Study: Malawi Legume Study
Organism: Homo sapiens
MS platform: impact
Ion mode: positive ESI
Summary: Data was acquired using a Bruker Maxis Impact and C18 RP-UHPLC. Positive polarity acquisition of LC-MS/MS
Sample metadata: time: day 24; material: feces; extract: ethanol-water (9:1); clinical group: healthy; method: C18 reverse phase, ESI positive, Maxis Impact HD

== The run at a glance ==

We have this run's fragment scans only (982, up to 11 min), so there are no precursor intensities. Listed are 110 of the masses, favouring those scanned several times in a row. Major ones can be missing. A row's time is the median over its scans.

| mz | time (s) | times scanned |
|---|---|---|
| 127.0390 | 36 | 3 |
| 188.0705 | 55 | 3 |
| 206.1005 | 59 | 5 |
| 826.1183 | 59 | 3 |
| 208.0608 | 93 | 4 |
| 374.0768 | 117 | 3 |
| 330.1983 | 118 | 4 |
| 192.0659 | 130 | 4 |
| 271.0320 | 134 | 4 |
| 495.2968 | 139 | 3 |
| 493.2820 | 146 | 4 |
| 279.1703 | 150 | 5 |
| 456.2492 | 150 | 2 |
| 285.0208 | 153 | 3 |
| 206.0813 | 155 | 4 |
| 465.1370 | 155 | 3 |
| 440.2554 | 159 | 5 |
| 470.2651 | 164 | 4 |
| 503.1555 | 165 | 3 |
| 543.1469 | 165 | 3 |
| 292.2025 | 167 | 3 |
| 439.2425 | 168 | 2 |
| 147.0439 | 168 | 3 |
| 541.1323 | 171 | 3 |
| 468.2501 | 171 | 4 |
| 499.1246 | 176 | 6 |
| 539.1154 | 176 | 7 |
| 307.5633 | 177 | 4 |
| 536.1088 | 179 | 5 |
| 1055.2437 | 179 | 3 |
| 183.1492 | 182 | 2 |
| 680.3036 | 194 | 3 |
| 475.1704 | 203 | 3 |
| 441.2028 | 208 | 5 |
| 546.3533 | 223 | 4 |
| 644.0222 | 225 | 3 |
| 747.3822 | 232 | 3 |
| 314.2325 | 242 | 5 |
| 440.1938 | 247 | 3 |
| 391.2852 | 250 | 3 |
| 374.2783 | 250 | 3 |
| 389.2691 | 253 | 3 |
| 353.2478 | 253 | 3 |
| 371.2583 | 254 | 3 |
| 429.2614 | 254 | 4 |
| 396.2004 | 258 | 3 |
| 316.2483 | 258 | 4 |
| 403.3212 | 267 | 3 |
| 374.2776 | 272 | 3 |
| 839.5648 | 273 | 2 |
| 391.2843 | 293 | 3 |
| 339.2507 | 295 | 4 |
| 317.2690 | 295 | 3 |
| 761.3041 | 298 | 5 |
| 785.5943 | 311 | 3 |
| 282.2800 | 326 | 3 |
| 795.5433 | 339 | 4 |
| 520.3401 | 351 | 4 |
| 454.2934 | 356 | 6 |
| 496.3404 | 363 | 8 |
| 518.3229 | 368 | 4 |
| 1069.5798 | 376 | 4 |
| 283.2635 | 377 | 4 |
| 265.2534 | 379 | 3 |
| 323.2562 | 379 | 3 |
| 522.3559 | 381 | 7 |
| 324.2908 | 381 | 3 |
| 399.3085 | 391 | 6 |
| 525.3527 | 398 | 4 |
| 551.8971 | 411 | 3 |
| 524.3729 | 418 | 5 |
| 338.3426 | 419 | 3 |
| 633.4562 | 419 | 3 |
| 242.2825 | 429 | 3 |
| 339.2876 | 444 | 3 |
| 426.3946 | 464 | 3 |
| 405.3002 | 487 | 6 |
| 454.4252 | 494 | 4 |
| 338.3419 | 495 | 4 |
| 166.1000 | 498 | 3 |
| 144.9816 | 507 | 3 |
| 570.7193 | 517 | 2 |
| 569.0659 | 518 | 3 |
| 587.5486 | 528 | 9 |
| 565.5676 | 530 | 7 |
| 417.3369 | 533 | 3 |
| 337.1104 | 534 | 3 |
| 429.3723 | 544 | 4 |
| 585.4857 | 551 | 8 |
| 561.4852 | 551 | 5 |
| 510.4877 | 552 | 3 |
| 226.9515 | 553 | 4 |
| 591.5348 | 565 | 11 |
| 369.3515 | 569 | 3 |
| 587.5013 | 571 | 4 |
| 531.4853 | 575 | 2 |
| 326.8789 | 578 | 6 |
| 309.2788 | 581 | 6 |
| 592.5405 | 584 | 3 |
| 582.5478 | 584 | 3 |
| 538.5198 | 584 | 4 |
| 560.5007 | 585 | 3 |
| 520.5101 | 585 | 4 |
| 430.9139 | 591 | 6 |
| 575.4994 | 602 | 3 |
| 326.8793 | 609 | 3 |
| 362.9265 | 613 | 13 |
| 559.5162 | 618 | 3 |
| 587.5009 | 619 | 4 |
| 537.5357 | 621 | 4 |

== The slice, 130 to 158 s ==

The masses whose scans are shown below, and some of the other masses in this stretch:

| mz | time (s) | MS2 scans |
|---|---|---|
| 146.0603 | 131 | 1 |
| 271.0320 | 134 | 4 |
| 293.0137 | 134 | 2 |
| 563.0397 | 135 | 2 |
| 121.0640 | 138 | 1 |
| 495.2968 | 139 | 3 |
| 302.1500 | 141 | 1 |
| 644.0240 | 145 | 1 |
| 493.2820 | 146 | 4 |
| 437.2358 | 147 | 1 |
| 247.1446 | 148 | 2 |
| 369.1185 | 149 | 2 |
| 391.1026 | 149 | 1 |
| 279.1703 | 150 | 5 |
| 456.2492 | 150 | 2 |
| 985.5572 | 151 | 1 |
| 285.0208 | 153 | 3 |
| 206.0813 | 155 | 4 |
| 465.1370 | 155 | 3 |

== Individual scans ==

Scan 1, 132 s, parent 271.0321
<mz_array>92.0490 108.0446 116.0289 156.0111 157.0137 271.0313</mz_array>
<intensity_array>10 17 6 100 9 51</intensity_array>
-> sulfamethizole, C9H10N4O2S2, [M+H]+, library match (level 2). SMILES Cc1nnc(NS(=O)(=O)c2ccc(N)cc2)s1.
Assigned peaks:
  271.0313 C9H11N4O2S2+ (precursor)
  156.0111 C6H6NO2S+ from *S(=O)(=O)c1ccc(N)cc1
  108.0446 C6H6NO+
  92.0490 C6H6N+ from *c1ccc(N)cc1

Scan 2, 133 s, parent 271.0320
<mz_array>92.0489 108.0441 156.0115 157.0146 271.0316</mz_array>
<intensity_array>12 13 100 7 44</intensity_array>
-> [M+H]+ of sulfamethizole (C9H10N4O2S2); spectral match. Cc1nnc(NS(=O)(=O)c2ccc(N)cc2)s1.
Assigned peaks:
  271.0316 C9H11N4O2S2+ (precursor)
  156.0115 C6H6NO2S+ from *S(=O)(=O)c1ccc(N)cc1
  108.0441 C6H6NO+
  92.0489 C6H6N+ from *c1ccc(N)cc1

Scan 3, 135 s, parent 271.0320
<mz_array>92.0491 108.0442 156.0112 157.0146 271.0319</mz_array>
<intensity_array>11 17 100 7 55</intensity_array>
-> [M+H]+ of sulfamethizole (C9H10N4O2S2); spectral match. Cc1nnc(NS(=O)(=O)c2ccc(N)cc2)s1 No standard was run, so an isomer is possible.
Assigned peaks:
  271.0319 C9H11N4O2S2+ (precursor)
  156.0112 C6H6NO2S+ from *S(=O)(=O)c1ccc(N)cc1
  108.0442 C6H6NO+
  92.0491 C6H6N+ from *c1ccc(N)cc1

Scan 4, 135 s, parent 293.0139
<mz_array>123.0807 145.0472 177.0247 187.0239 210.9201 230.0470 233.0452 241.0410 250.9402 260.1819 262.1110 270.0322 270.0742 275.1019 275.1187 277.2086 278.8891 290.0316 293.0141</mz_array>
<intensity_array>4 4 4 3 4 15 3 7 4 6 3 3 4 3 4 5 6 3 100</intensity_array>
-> Appears at about the same time as scan 1, and together they fit one molecule, C9H10N4O2S2, as [M+H]+ there and [M+Na]+ here. The ion is then C9H10N4NaO2S2+.

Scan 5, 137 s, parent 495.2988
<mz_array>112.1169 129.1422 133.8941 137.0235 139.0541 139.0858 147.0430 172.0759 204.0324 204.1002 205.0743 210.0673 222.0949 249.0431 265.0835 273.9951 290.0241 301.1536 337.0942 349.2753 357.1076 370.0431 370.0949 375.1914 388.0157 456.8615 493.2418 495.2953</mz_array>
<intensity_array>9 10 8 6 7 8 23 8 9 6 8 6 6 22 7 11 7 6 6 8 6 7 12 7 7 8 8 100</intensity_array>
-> Best ion formula, uncertain: C28H39N4O4+. A better scan would help confirm this.

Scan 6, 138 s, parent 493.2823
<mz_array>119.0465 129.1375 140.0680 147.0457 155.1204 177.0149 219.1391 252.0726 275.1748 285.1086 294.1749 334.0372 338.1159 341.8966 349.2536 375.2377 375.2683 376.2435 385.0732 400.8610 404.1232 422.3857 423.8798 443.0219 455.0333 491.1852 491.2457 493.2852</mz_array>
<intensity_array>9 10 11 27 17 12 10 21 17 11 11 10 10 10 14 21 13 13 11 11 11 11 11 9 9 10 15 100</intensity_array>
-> Best ion formula, uncertain: C28H37N4O4+. A better scan would help confirm this.

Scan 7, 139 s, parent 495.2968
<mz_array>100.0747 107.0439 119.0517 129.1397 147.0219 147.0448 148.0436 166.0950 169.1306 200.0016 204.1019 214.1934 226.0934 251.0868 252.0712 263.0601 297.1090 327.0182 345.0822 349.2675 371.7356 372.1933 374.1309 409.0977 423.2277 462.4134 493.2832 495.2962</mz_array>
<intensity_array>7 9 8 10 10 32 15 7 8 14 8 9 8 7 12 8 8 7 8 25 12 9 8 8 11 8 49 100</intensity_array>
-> Ion formula C28H39N4O4+; adduct and structure open. A better scan would help confirm this.

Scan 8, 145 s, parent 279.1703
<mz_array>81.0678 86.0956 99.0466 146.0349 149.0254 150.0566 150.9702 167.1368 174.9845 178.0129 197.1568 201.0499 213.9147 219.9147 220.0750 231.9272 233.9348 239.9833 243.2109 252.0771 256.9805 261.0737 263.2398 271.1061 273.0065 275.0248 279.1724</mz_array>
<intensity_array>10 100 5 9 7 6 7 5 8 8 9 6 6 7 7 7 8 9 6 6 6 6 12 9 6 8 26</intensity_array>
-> Likely formula C15H22N2O3 ([M+H]+, ion C15H23N2O3+). (p = 0.84).
Assigned peaks:
  279.1724 C15H23N2O3+ (precursor)
  86.0956 C5H12N+
Candidates for C15H22N2O3 [M+H]+, with the chance of each:
  tolycaine, CCN(CC)CC(=O)Nc1c(C)cccc1C(=O)OC 0.46
  other 0.54

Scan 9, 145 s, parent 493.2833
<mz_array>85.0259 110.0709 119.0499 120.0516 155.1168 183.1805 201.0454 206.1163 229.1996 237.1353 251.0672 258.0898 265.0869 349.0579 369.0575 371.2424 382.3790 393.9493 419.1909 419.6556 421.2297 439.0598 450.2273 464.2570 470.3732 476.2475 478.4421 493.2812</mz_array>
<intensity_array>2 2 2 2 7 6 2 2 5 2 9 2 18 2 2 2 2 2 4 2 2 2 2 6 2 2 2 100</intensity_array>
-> [M+H]+ of C28H36N4O4; a weak lead is O=C1C2c3cc(ccc3OC2c2ccc(O)cc2)C2CC(O)=NCCCN1CCCCNCCCN2 or something close to it. A better scan would help confirm this. (p = 0.50).
Assigned peaks:
  493.2812 C28H37N4O4+ (precursor)
  464.2570 C27H34N3O4+
  371.2424 C21H31N4O2+
  265.0869 C17H13O3+
  237.1353 C11H17N4O2+
  155.1168 C8H15N2O+
  119.0499 C8H7O+
  110.0709 C5H8N3+
Candidates for C28H36N4O4 [M+H]+, with the chance of each:
  O=C1C2c3cc(ccc3OC2c2ccc(O)cc2)C2CC(O)=NCCCN1CCCCNCCCN2 0.34
  O=C1CC2NCCCNCCCCN(CCCN1)C(=O)C1c3c(cccc32)OC1c1ccc(O)cc1 0.10
  O=C1CC2NCCCNCCCCN(CCCN1)C(=O)C=Cc1ccc(O)c(c1)Oc1ccc2cc1 0.05
  other 0.51

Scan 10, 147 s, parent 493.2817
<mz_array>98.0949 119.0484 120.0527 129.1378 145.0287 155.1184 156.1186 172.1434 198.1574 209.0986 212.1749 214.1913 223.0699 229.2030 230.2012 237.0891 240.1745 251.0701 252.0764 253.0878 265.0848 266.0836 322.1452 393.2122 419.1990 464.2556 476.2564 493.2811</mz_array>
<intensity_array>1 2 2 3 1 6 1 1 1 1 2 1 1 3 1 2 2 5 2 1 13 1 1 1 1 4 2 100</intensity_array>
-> Likely formula C28H36N4O4 ([M+H]+, ion C28H37N4O4+). (p = 0.91).
Assigned peaks:
  493.2811 C28H37N4O4+ (precursor)
  476.2564 C28H34N3O4+
  464.2556 C27H34N3O4+
  419.1990 C25H27N2O4+
  322.1452 C20H20NO3+
  253.0878 C16H13O3+
  251.0701 C16H11O3+
  240.1745 C17H22N+
  229.2030 C11H25N4O+
  223.0699 C10H11N2O4+
  214.1913 C11H24N3O+
  212.1749 C11H22N3O+
  172.1434 C8H18N3O+
  155.1184 C8H15N2O+
  145.0287 C9H5O2+
  129.1378 C7H17N2+
  119.0484 C8H7O+
Candidates for C28H36N4O4 [M+H]+, with the chance of each:
  O=C1C2c3cc(ccc3OC2c2ccc(O)cc2)C2CC(O)=NCCCN1CCCCNCCCN2 0.27
  O=C1CC2NCCCNCCCCN(CCCN1)C(=O)C=Cc1ccc(O)c(c1)Oc1ccc2cc1 0.15
  O=C1CC2NCCCNCCCCN(CCCN1)C(=O)C1c3c(cccc32)OC1c1ccc(O)cc1 0.14
  other 0.44

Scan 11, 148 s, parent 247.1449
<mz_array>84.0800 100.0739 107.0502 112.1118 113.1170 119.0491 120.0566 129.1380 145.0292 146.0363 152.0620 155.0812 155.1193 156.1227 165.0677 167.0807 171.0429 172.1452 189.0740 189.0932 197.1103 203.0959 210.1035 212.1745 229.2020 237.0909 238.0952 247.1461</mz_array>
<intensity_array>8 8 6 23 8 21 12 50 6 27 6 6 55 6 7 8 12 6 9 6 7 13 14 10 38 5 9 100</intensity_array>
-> Best ion formula, uncertain: C14H19N2O2+. A better scan would help confirm this.

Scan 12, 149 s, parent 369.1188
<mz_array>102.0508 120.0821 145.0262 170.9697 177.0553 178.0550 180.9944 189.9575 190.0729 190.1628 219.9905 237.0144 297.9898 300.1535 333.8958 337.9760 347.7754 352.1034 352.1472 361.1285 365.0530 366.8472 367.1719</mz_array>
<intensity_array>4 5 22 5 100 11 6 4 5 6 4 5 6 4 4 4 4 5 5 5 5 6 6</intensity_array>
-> [M+H]+ of C17H20O9; a weak lead is 3-O-Feruloylquinic acid, COc1cc(C=CC(=O)OC2CC(O)(C(=O)O)CC(O)C2O)ccc1O or something close to it. (p = 0.56).
Assigned peaks:
  177.0553 C10H9O3+
Candidates for C17H20O9 [M+H]+, with the chance of each:
  3-O-Feruloylquinic acid, COc1cc(C=CC(=O)OC2CC(O)(C(=O)O)CC(O)C2O)ccc1O 0.36
  4-Feruloylquinic acid, COc1cc(C=CC(=O)OC2C(O)CC(O)(C(=O)O)CC2O)ccc1O 0.03
  other 0.61

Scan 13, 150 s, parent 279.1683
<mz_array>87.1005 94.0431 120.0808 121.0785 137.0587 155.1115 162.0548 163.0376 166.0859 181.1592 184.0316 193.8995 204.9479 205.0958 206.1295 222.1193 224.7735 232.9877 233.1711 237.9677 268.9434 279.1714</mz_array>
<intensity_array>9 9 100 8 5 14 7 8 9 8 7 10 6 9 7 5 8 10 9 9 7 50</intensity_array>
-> Likely formula C15H22N2O3 ([M+H]+, ion C15H23N2O3+). A better scan would help confirm this. (p = 0.85).
Assigned peaks:
  279.1714 C15H23N2O3+ (precursor)
  205.0958 C11H13N2O2+
  181.1592 C12H21O+
  166.0859 C9H12NO2+
  162.0548 C9H8NO2+
  137.0587 C8H9O2+
  120.0808 C8H10N+

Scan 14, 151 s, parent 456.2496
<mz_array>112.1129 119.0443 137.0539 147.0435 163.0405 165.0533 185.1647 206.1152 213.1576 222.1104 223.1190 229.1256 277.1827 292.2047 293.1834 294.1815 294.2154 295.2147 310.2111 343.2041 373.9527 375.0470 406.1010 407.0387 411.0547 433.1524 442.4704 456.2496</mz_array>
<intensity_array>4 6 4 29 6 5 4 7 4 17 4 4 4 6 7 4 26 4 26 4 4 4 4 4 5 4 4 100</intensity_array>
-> Likely formula C25H33N3O5 ([M+H]+, ion C25H34N3O5+). (p = 0.93).
Assigned peaks:
  456.2496 C25H34N3O5+ (precursor)
  310.2111 C16H28N3O3+
  294.1815 C15H24N3O3+
  292.2047 C21H26N+
  222.1104 C7H16N3O5+
  185.1647 C10H21N2O+
  147.0435 C9H7O2+
  119.0443 C3H7N2O3+
  112.1129 C7H14N+
Candidates for C25H33N3O5 [M+H]+, with the chance of each:
  O=C(C=Cc1ccc(O)cc1)NCCCCNCCCNC(=O)CCc1ccc(O)c(O)c1 (in silico) 0.09
  NCCCNCCCCN(C(=O)C=Cc1ccc(O)cc1)C(=O)CCc1ccc(O)c(O)c1 0.08
  O=C(C=Cc1ccc(O)cc1)NCCCNCCCCNC(=O)CCc1ccc(O)c(O)c1 (in silico) 0.07
  other 0.76

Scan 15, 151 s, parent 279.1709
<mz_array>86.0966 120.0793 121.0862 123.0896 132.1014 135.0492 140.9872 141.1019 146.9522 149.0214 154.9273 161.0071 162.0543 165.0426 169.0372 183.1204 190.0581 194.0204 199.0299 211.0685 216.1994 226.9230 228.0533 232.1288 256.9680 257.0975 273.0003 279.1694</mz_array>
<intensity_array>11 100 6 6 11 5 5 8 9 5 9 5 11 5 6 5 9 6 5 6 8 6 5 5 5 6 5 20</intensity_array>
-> Likely formula C15H22N2O3 ([M+H]+, ion C15H23N2O3+). (p = 0.93).
Assigned peaks:
  279.1694 C15H23N2O3+ (precursor)
  162.0543 C9H8NO2+
  141.1019 C7H13N2O+
  132.1014 C6H14NO2+
  121.0862 C5H13O3+
  86.0966 C5H12N+
Candidates for C15H22N2O3 [M+H]+, with the chance of each:
  H-Phe-Leu-OH, CC(C)CC(NC(=O)C(N)Cc1ccccc1)C(=O)O 0.14
  Phenylalanylisoleucine, CCC(C)C(NC(=O)C(N)Cc1ccccc1)C(=O)O 0.04
  other 0.82

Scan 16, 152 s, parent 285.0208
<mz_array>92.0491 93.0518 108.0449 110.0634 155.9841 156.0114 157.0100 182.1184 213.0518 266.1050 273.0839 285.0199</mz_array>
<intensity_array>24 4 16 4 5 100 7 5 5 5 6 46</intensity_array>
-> [M+H]+ of C10H9ClN4O2S; probably Sulfaclozine, Nc1ccc(S(=O)(=O)Nc2cncc(Cl)n2)cc1 or a near isomer. A better scan would help confirm this. (p = 0.77).
Assigned peaks:
  285.0199 C10H10ClN4O2S+ (precursor)
  156.0114 C6H6NO2S+
  155.9841 C6H3ClNO2+
  108.0449 C6H6NO+
  92.0491 C6H6N+
Candidates for C10H9ClN4O2S [M+H]+, with the chance of each:
  Sulfaclozine, Nc1ccc(S(=O)(=O)Nc2cncc(Cl)n2)cc1 0.30
  Sulfachloropyridazine, Nc1ccc(S(=O)(=O)Nc2ccc(Cl)nn2)cc1 0.30
  sulfachlorpyrazine, Nc1ccc(S(=O)(=O)Nc2cnc(Cl)cn2)cc1 0.03
  other 0.37

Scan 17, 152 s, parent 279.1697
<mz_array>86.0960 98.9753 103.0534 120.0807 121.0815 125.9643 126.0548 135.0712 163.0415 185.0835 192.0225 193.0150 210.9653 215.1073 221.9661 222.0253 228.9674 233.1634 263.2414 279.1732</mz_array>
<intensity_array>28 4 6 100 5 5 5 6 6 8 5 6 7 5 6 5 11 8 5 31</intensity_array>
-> Likely formula C15H22N2O3 ([M+H]+, ion C15H23N2O3+). A better scan would help confirm this. (p = 0.76).
Assigned peaks:
  279.1732 C15H23N2O3+ (precursor)
  233.1634 C14H21N2O+
  215.1073 C14H15O2+
  126.0548 C6H8NO2+
  120.0807 C8H10N+
  103.0534 C8H7+
  86.0960 C5H12N+

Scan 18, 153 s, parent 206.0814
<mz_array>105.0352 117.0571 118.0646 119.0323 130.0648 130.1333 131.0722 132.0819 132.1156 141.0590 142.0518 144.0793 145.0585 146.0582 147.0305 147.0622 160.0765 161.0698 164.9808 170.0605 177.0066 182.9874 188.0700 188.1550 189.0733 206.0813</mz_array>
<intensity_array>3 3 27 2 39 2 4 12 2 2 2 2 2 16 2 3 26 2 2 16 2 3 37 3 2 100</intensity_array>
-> Indolelactic acid, C11H11NO3, [M+H]+, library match (level 2). SMILES O=C(O)C(O)Cc1c[nH]c2ccccc12.
Assigned peaks:
  206.0813 C11H12NO3+ (precursor)
  188.0700 C11H10NO2+
  170.0605 C11H8NO+
  160.0765 C10H10NO+
  132.0819 C9H10N+ from *Cc1c[nH]c2ccccc12
  130.0648 C9H8N+ indolylmethyl (quinolinium)
  118.0646 C8H8N+ from *c1c[nH]c2ccccc12

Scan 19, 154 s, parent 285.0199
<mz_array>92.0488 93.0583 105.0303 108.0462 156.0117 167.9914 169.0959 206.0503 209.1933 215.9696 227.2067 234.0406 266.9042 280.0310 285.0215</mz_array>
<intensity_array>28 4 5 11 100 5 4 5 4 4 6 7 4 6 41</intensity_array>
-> Tentatively Sulfachloropyridazine, Nc1ccc(S(=O)(=O)Nc2ccc(Cl)nn2)cc1 (C10H9ClN4O2S, [M+H]+). (p = 0.56).
Assigned peaks:
  285.0215 C10H10ClN4O2S+ (precursor)
  156.0117 C6H6NO2S+
  92.0488 C6H6N+
Candidates for C10H9ClN4O2S [M+H]+, with the chance of each:
  Sulfachloropyridazine, Nc1ccc(S(=O)(=O)Nc2ccc(Cl)nn2)cc1 0.56
  Sulfaclozine, Nc1ccc(S(=O)(=O)Nc2cncc(Cl)n2)cc1 0.36
  sulfachlorpyrazine, Nc1ccc(S(=O)(=O)Nc2cnc(Cl)cn2)cc1 0.03
  other 0.05

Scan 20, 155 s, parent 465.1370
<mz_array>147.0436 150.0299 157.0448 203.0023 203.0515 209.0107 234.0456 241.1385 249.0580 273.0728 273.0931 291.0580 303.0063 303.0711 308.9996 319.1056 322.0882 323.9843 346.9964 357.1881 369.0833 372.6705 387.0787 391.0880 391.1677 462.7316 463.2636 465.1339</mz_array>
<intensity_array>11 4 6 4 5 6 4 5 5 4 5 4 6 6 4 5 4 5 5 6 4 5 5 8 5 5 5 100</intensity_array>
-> Best ion formula, uncertain: C20H26NaO11+. A better scan would help confirm this.

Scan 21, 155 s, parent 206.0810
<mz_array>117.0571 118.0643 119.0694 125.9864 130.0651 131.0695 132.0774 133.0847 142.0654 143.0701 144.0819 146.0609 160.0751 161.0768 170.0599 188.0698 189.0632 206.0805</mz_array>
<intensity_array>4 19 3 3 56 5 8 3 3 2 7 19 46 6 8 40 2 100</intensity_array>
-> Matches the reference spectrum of Indolelactic acid. Formula C11H11NO3, ion [M+H]+, structure O=C(O)C(O)Cc1c[nH]c2ccccc12.
Assigned peaks:
  206.0805 C11H12NO3+ (precursor)
  188.0698 C11H10NO2+
  170.0599 C11H8NO+
  160.0751 C10H10NO+
  146.0609 C9H8NO+
  144.0819 C10H10N+
  142.0654 C10H8N+
  130.0651 C9H8N+ indolylmethyl (quinolinium)
  118.0643 C8H8N+ from *c1c[nH]c2ccccc12

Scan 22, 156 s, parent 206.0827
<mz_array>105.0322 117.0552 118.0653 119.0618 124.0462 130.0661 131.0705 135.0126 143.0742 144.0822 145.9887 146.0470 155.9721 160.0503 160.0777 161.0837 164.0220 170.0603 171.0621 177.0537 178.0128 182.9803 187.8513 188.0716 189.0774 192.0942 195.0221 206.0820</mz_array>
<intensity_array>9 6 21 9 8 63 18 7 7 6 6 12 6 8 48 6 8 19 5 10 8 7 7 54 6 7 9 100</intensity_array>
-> [M+H]+ of C11H11NO3, probably Indolelactic acid, O=C(O)C(O)Cc1c[nH]c2ccccc12.

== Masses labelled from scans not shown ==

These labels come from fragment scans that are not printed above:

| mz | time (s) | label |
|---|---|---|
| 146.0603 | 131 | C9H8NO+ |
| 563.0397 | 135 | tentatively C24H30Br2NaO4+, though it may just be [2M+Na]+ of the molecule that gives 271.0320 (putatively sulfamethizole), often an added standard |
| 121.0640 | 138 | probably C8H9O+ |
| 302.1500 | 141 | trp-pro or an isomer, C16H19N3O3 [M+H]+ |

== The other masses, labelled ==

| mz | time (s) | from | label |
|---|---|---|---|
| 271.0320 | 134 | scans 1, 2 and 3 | putatively sulfamethizole, C9H10N4O2S2 [M+H]+, often an added standard |
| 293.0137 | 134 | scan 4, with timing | probably [M+Na]+ of the molecule that gives 271.0320 (putatively sulfamethizole), often an added standard |
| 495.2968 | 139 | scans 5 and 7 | tentatively C28H39N4O4+ |
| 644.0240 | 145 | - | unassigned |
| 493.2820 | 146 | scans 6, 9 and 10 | tentatively O=C1C2c3cc(ccc3OC2c2ccc(O)cc2)C2CC(O)=NCCCN1CCCCNCCCN2 or an isomer, C28H36N4O4 [M+H]+ |
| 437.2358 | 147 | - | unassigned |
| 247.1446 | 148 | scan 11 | tentatively C14H19N2O2+ |
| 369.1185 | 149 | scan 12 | tentatively 3-O-Feruloylquinic acid or an isomer, C17H20O9 [M+H]+ |
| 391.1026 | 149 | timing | probably [M+Na]+ of the molecule that gives 369.1185 (tentatively 3-O-Feruloylquinic acid or an isomer) |
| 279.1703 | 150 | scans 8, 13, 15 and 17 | probably C15H22N2O3 [M+H]+ |
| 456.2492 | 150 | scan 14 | probably C25H33N3O5 [M+H]+ |
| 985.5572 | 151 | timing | probably [2M+H]+ of the molecule that gives 493.2820 (C28H36N4O4) |
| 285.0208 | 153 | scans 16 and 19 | likely Sulfaclozine or an isomer, C10H9ClN4O2S [M+H]+, often an added standard |
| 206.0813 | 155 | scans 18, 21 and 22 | putatively Indolelactic acid, C11H11NO3 [M+H]+ |
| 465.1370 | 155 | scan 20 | tentatively C20H26NaO11+ |

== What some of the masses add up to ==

- At 134 s, 2 masses probably come from one molecule, putatively sulfamethizole (C9H10N4O2S2), often an added standard: 271.0320 [M+H]+ and 293.0137 [M+Na]+.
- At 146 s, 2 masses probably come from one molecule, tentatively O=C1C2c3cc(ccc3OC2c2ccc(O)cc2)C2CC(O)=NCCCN1CCCCNCCCN2 or an isomer (C28H36N4O4): 493.2820 [M+H]+ and 985.5572 [2M+H]+.
- At 149 s, 2 masses probably come from one molecule, tentatively 3-O-Feruloylquinic acid or an isomer (C17H20O9): 369.1185 [M+H]+ and 391.1026 [M+Na]+.